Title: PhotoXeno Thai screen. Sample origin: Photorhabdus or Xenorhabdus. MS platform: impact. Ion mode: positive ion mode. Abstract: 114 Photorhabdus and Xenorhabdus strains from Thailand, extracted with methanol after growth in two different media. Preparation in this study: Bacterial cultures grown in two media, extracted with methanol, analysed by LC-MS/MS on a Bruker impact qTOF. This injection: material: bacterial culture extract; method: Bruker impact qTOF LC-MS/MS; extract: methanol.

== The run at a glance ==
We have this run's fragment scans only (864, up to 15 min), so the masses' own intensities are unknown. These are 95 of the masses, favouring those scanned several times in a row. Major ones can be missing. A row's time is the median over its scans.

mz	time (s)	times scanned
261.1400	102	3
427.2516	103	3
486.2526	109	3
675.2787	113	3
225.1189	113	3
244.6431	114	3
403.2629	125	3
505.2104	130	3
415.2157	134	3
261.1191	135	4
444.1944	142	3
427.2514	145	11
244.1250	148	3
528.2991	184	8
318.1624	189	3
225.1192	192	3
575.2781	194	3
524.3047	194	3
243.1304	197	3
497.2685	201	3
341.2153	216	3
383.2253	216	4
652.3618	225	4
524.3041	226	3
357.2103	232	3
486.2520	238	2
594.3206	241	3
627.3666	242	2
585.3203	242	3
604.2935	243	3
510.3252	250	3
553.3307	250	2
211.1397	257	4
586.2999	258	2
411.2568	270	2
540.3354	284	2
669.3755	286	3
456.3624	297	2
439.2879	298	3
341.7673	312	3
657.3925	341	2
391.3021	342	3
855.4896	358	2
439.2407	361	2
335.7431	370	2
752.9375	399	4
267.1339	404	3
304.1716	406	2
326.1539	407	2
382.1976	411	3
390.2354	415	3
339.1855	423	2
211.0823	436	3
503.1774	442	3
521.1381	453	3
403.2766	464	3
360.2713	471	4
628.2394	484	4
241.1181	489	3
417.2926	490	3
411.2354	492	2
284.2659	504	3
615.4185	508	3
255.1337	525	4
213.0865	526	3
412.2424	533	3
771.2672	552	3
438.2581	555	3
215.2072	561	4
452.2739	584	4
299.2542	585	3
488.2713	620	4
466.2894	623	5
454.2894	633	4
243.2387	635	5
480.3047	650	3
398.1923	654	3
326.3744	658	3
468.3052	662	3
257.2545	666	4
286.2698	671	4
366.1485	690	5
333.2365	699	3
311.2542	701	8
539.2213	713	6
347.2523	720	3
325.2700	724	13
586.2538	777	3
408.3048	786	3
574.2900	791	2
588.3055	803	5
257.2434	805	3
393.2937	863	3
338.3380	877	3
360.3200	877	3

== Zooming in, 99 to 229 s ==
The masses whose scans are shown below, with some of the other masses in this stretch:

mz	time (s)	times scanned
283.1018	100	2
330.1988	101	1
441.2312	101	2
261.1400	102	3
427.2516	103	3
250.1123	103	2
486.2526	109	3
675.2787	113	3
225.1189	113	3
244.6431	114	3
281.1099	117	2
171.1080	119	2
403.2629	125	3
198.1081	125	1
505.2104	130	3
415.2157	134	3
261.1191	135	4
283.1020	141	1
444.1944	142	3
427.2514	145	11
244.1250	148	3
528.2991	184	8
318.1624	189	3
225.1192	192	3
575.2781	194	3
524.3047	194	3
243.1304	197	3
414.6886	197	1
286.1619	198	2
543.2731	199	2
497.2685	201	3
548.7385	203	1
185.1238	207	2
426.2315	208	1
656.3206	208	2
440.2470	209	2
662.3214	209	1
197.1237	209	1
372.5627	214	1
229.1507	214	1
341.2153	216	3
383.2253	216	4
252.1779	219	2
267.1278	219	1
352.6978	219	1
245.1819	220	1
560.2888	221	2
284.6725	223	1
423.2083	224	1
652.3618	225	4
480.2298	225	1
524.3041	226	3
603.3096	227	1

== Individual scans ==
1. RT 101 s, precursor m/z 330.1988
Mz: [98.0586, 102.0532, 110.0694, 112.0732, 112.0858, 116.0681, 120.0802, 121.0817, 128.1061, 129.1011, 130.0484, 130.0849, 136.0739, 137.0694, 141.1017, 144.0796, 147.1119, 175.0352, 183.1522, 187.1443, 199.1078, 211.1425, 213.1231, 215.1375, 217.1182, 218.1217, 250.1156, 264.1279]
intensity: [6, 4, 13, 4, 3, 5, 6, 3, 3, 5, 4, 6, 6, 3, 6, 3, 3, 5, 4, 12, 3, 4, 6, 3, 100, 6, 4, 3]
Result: Likely formula C15H27N3O5 ([M+H]+, ion C15H28N3O5+). Estimated probability 0.97.
Assigned peaks:
  217.1182 = C9H17N2O4+
  213.1231 = C10H17N2O3+
  187.1443 = C9H19N2O2+
  175.0352 = C5H7N2O5+
  141.1017 = C7H13N2O+
  136.0739 = C8H10NO+
  130.0849 = C6H12NO2+
  129.1011 = C6H13N2O+
  116.0681 = C5H10NO2+
  110.0694 = C5H8N3+
  102.0532 = C4H8NO2+
  98.0586 = C5H8NO+

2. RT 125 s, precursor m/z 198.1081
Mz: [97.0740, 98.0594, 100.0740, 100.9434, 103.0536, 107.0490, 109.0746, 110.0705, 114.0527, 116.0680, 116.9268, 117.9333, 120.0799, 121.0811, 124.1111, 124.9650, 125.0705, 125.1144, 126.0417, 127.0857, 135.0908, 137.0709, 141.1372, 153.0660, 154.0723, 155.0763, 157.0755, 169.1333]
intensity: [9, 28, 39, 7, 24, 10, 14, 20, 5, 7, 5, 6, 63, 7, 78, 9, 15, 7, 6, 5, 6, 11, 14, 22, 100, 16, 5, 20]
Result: Likely formula C8H17NO3 ([M+Na]+, ion C8H17NNaO3+). Another ion of the same compound would help confirm this. Estimated probability 0.85.
Assigned peaks:
  124.1111 = C8H14N+
  107.0490 = C7H7O+
  103.0536 = C8H7+
  100.0740 = C5H10NO+ (C3H7NaO2 lost)
  98.0594 = C5H8NO+

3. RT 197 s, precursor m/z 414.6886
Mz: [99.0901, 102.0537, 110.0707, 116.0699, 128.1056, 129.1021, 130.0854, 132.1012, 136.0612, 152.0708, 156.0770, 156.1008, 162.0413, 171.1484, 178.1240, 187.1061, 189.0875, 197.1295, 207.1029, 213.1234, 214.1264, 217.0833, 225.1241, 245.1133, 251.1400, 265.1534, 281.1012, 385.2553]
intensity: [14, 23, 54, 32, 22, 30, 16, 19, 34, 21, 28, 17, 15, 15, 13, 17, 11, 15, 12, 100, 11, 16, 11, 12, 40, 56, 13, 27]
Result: By mass alone: 116.0699 C5H10NO2+, 102.0537 C4H8NO2+, 99.0901 C5H11N2+.

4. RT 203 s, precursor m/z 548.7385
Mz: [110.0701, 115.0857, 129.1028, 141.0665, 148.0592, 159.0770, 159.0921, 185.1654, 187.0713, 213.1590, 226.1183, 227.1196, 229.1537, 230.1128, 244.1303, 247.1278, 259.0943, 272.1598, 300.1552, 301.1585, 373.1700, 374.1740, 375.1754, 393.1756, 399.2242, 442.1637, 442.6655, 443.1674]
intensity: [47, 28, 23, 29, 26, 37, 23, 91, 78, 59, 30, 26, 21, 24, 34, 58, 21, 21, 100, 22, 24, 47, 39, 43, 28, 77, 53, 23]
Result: By mass alone: 115.0857 C5H11N2O+.

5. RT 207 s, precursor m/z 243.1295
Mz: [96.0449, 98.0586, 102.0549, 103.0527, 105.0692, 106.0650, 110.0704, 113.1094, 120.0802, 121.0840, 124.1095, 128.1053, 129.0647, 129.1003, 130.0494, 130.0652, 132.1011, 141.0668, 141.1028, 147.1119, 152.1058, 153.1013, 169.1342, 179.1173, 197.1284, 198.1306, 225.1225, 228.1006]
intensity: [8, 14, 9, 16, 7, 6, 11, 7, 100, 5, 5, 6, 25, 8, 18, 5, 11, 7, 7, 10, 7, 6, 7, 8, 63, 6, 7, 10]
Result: Tentative composition C11H19N2O4+. This scan alone may not settle the call. Estimated probability 0.81.
Assigned peaks:
  225.1225 = C11H17N2O3+ (H2O lost)
  197.1284 = C10H17N2O2+ (CH2O2 lost)
  179.1173 = C10H15N2O+ (CH2O2 + H2O lost)
  169.1342 = C9H17N2O+ (C2H2O3 lost)
  153.1013 = C8H13N2O+ (C3H6O3 lost)
  152.1058 = C9H14NO+ (C2H5NO3 lost)
  147.1119 = C6H15N2O2+ (C5H4O2 lost)
  141.1028 = C7H13N2O+
  141.0668 = C6H9N2O2+
  132.1011 = C6H14NO2+
  130.0494 = C5H8NO3+
  129.1003 = C6H13N2O+
  129.0647 = C5H9N2O2+
  128.1053 = C7H14NO+
  124.1095 = C8H14N+
  106.0650 = C7H8N+
  105.0692 = C8H9+
  103.0527 = C8H7+
  102.0549 = C4H8NO2+
  98.0586 = C5H8NO+
  96.0449 = C5H6NO+
Candidates for C11H18N2O4 [M+H]+, with the chance of each:
  Pyroglutamylleucine, CC(C)CC(NC(=O)C1CCC(=O)N1)C(=O)O 0.08
  CC(C)CC1NC(=O)C(CCC(=O)O)NC1=O 0.04
  something else 0.88

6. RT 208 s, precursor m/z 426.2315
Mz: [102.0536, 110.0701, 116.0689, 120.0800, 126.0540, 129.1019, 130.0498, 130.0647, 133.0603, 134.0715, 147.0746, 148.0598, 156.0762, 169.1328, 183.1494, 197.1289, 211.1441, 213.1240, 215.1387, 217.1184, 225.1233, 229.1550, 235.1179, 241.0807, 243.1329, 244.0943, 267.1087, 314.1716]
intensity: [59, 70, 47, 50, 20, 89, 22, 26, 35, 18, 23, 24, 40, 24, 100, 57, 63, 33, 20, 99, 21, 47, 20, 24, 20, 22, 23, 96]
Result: By mass alone: 116.0689 C5H10NO2+, 102.0536 C4H8NO2+.

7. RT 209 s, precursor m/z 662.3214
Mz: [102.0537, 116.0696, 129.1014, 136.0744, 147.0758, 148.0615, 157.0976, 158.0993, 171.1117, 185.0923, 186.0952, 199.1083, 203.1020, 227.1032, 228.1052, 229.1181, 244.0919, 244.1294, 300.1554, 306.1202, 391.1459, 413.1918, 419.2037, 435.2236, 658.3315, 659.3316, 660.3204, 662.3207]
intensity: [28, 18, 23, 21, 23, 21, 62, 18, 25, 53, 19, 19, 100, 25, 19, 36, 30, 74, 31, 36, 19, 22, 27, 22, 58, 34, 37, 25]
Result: By mass alone: 116.0696 C5H10NO2+, 102.0537 C4H8NO2+.

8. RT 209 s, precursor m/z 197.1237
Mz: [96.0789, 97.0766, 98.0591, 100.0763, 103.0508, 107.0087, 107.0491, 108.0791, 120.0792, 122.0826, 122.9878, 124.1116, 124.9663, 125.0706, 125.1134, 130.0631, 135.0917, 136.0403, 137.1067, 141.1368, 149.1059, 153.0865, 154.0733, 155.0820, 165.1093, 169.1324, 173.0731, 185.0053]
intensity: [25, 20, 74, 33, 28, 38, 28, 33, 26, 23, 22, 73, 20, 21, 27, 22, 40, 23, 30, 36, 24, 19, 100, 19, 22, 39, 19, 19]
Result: By mass alone: 141.1368 C8H17N2+.

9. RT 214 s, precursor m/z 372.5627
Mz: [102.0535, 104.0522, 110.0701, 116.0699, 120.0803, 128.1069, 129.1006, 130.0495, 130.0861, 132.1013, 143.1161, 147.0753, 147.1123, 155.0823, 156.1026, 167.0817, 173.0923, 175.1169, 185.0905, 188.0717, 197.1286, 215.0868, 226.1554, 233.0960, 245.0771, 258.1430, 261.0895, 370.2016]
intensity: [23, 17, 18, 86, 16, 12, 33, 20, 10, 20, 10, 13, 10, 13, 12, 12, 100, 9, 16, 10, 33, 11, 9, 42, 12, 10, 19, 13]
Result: By mass alone: 156.1026 C8H14NO2+, 116.0699 C5H10NO2+, 102.0535 C4H8NO2+.

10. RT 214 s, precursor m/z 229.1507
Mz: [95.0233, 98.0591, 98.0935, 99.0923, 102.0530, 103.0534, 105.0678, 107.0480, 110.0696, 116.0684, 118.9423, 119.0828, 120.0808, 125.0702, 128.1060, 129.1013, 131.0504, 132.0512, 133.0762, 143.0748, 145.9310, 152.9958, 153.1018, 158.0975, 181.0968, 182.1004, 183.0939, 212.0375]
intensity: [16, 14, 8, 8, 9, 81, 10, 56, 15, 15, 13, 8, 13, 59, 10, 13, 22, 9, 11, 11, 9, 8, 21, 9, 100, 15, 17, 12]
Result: Tentative composition C11H21N2O3+. This scan alone may not settle the call. Estimated probability 0.74.
Assigned peaks:
  181.0968 = C9H13N2O2+
  153.1018 = C8H13N2O+ (C3H8O2 lost)
  133.0762 = C8H9N2+
  129.1013 = C6H13N2O+
  128.1060 = C7H14NO+
  125.0702 = C6H9N2O+
  116.0684 = C5H10NO2+
  107.0480 = C7H7O+
  105.0678 = C8H9+
  103.0534 = C8H7+
  102.0530 = C4H8NO2+
  99.0923 = C5H11N2+
  98.0591 = C5H8NO+
  95.0233 = C4H3N2O+

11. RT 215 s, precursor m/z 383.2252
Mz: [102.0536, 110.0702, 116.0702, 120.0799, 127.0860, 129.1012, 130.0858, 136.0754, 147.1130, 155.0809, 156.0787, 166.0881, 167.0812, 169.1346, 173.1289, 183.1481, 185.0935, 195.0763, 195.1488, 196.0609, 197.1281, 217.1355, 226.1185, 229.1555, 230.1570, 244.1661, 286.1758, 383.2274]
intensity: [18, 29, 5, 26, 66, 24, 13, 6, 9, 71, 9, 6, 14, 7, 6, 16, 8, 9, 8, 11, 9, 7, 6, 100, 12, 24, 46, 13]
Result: Likely formula C18H30N4O5 ([M+H]+, ion C18H31N4O5+). Estimated probability 0.97. Class: Polypeptides.
Assigned peaks:
  383.2274 = C18H31N4O5+ (precursor)
  286.1758 = C13H24N3O4+ (C5H7NO lost)
  226.1185 = C10H16N3O3+
  197.1281 = C10H17N2O2+
  196.0609 = C9H10NO4+
  195.1488 = C11H19N2O+
  195.0763 = C9H11N2O3+
  183.1481 = C10H19N2O+
  173.1289 = C8H17N2O2+
  169.1346 = C9H17N2O+
  167.0812 = C8H11N2O2+
  156.0787 = C11H10N+
  155.0809 = C7H11N2O2+
  147.1130 = C6H15N2O2+
  136.0754 = C8H10NO+
  130.0858 = C6H12NO2+
  129.1012 = C6H13N2O+
  127.0860 = C6H11N2O+
  116.0702 = C5H10NO2+
  110.0702 = C5H8N3+
  102.0536 = C4H8NO2+

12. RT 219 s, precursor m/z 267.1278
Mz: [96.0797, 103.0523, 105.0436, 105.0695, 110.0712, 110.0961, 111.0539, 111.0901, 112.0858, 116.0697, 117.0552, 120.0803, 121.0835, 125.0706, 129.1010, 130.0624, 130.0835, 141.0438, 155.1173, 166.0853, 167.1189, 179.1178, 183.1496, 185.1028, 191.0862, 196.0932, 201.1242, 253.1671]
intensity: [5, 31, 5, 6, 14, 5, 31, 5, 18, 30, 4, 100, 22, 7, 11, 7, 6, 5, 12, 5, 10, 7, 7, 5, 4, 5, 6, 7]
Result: By mass alone: 167.1189 C9H15N2O+, 116.0697 C5H10NO2+.

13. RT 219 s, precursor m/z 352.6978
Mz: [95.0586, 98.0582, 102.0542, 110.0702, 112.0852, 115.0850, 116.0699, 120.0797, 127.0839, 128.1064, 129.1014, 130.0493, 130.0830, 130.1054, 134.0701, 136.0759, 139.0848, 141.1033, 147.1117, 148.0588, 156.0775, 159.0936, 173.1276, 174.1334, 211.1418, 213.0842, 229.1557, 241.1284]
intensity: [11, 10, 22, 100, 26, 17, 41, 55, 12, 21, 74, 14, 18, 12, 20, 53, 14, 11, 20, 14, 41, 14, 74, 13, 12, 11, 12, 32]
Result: By mass alone: 116.0699 C5H10NO2+, 115.0850 C5H11N2O+, 102.0542 C4H8NO2+.

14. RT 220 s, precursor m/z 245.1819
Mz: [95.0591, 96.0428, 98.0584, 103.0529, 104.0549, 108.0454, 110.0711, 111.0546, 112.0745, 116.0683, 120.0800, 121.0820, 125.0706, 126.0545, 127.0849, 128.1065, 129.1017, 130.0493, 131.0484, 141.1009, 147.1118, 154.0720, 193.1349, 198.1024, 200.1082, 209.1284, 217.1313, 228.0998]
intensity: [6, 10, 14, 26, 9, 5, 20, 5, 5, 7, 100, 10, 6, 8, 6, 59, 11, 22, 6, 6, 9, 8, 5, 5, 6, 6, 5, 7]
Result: By mass alone: 116.0683 C5H10NO2+. Ranked ion formulas (unconfirmed): C12H25N2O3+ 0.13.

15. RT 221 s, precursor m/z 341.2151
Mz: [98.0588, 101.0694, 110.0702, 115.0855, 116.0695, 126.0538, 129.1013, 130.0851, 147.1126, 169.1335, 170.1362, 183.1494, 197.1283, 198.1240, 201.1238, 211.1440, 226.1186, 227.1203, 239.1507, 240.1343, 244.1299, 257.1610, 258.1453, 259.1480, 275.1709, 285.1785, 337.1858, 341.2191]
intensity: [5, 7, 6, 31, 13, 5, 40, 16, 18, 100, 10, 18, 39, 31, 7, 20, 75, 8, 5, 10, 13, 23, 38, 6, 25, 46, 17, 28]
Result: Likely formula C16H28N4O4 ([M+H]+, ion C16H29N4O4+). This scan alone may not settle the call. Estimated probability 0.84.
Assigned peaks:
  341.2191 = C16H29N4O4+ (precursor)
  285.1785 = C14H25N2O4+ (C2H4N2 lost)
  240.1343 = C11H18N3O3+
  239.1507 = C11H19N4O2+
  211.1440 = C11H19N2O2+
  197.1283 = C10H17N2O2+
  183.1494 = C10H19N2O+
  169.1335 = C9H17N2O+
  147.1126 = C6H15N2O2+
  130.0851 = C6H12NO2+
  129.1013 = C6H13N2O+
  126.0538 = C6H8NO2+
  116.0695 = C5H10NO2+
  115.0855 = C5H11N2O+
  110.0702 = C5H8N3+
  101.0694 = C4H9N2O+
  98.0588 = C5H8NO+
Candidates for C16H28N4O4 [M+H]+, with the chance of each:
  Pro-Lys-Pro, NCCCCC(NC(=O)C1CCCN1)C(=O)N1CCCC1C(=O)O 0.36
  prolylprolyllysine, NCCCCC(NC(=O)C1CCCN1C(=O)C1CCCN1)C(=O)O 0.04
  something else 0.60

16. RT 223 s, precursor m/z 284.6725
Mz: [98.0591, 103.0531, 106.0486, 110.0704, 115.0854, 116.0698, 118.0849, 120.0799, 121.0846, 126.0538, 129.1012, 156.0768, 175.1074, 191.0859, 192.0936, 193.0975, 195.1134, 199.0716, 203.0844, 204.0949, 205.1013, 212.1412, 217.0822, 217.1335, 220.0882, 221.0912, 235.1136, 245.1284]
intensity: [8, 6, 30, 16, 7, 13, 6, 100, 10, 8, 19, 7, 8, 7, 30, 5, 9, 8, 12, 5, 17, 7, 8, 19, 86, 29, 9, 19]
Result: No annotation.

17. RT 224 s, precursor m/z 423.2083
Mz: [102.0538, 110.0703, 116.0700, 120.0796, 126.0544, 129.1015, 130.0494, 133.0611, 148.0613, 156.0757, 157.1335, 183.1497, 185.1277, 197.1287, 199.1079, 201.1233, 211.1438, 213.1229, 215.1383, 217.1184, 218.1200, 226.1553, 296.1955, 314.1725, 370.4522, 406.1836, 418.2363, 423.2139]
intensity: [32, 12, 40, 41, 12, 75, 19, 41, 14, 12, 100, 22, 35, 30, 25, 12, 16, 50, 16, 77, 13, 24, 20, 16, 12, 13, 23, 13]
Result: Precursor loses NH3 to 406.1836. By mass alone: 116.0700 C5H10NO2+, 102.0538 C4H8NO2+. Ranked ion formulas (unconfirmed): C21H31N2O7+ 0.25; C16H31N4O9+ 0.09.

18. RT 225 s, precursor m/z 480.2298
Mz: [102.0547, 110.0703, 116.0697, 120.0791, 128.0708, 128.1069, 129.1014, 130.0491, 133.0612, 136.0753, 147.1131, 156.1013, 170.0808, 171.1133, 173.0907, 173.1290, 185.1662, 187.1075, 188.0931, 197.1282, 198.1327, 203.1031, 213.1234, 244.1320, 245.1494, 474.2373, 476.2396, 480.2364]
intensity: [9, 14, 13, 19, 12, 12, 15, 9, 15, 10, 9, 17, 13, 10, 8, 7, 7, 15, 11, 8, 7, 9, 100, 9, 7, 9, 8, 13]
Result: By mass alone: 116.0697 C5H10NO2+, 102.0547 C4H8NO2+.

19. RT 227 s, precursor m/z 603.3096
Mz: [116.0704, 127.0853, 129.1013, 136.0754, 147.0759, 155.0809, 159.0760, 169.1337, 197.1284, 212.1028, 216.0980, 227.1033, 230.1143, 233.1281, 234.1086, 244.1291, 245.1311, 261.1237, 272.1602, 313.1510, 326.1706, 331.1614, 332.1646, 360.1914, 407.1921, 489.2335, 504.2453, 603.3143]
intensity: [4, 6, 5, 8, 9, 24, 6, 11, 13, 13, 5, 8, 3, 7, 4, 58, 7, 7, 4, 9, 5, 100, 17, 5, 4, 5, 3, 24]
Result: Likely formula C29H42N6O8 ([M+H]+, ion C29H43N6O8+). Estimated probability 0.90.
Assigned peaks:
  603.3143 = C29H43N6O8+ (precursor)
  489.2335 = C24H33N4O7+
  233.1281 = C13H17N2O2+
  212.1028 = C9H14N3O3+
  197.1284 = C10H17N2O2+
  169.1337 = C9H17N2O+
  159.0760 = C6H11N2O3+
  155.0809 = C7H11N2O2+
  147.0759 = C5H11N2O3+
  136.0754 = C8H10NO+
  129.1013 = C6H13N2O+
  127.0853 = C6H11N2O+
  116.0704 = C5H10NO2+
Candidates for C29H42N6O8 [M+H]+, with the chance of each:
  CC(C)C(N)C(=O)N1CCCC1C(=O)NC(Cc1ccc(O)cc1)C(=O)N1CCCC1C(=O)NC(CCC(N)=O)C(=O)O 0.43
  something else 0.57

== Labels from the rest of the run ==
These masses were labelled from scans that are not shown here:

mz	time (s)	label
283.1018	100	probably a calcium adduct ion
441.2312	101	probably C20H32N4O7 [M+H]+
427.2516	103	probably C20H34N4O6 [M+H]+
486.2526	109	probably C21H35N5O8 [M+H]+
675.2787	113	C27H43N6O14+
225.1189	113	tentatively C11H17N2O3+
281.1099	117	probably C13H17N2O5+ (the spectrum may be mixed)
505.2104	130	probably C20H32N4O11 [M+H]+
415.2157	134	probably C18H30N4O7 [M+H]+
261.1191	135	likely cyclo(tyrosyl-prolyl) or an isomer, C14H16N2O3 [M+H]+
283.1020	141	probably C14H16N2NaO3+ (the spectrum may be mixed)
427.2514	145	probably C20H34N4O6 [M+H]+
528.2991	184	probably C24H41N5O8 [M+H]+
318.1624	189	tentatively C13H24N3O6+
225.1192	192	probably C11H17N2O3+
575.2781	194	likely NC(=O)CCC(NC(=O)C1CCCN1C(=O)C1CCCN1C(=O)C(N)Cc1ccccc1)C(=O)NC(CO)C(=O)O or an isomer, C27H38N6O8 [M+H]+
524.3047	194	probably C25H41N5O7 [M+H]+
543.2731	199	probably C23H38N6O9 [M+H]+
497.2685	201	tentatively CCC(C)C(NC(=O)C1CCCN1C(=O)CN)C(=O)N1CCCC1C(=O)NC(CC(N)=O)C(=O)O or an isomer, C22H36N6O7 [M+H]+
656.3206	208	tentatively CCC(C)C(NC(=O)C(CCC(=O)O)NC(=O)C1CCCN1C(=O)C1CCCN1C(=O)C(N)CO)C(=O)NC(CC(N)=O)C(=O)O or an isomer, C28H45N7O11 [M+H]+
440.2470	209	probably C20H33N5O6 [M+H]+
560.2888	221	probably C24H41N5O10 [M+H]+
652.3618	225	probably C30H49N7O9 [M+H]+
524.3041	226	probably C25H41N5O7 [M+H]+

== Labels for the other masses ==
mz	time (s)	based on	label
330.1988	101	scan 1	probably C15H27N3O5 [M+H]+
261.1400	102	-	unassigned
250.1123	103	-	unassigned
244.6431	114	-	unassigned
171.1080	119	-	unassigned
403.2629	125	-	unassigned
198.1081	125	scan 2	probably C8H17NO3 [M+Na]+
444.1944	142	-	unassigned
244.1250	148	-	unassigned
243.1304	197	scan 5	tentatively C11H19N2O4+
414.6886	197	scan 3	unassigned
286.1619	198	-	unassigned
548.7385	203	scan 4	unassigned
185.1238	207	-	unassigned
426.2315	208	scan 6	unassigned
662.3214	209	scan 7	unassigned
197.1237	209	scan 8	unassigned
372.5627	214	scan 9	unassigned
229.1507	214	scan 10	tentatively C11H21N2O3+
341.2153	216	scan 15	probably C16H28N4O4 [M+H]+
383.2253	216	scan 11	probably C18H30N4O5 [M+H]+
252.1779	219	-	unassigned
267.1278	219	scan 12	unassigned
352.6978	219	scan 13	unassigned
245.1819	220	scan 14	unassigned
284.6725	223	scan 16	unassigned
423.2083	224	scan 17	unassigned
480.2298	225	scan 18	unassigned
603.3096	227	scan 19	probably C29H42N6O8 [M+H]+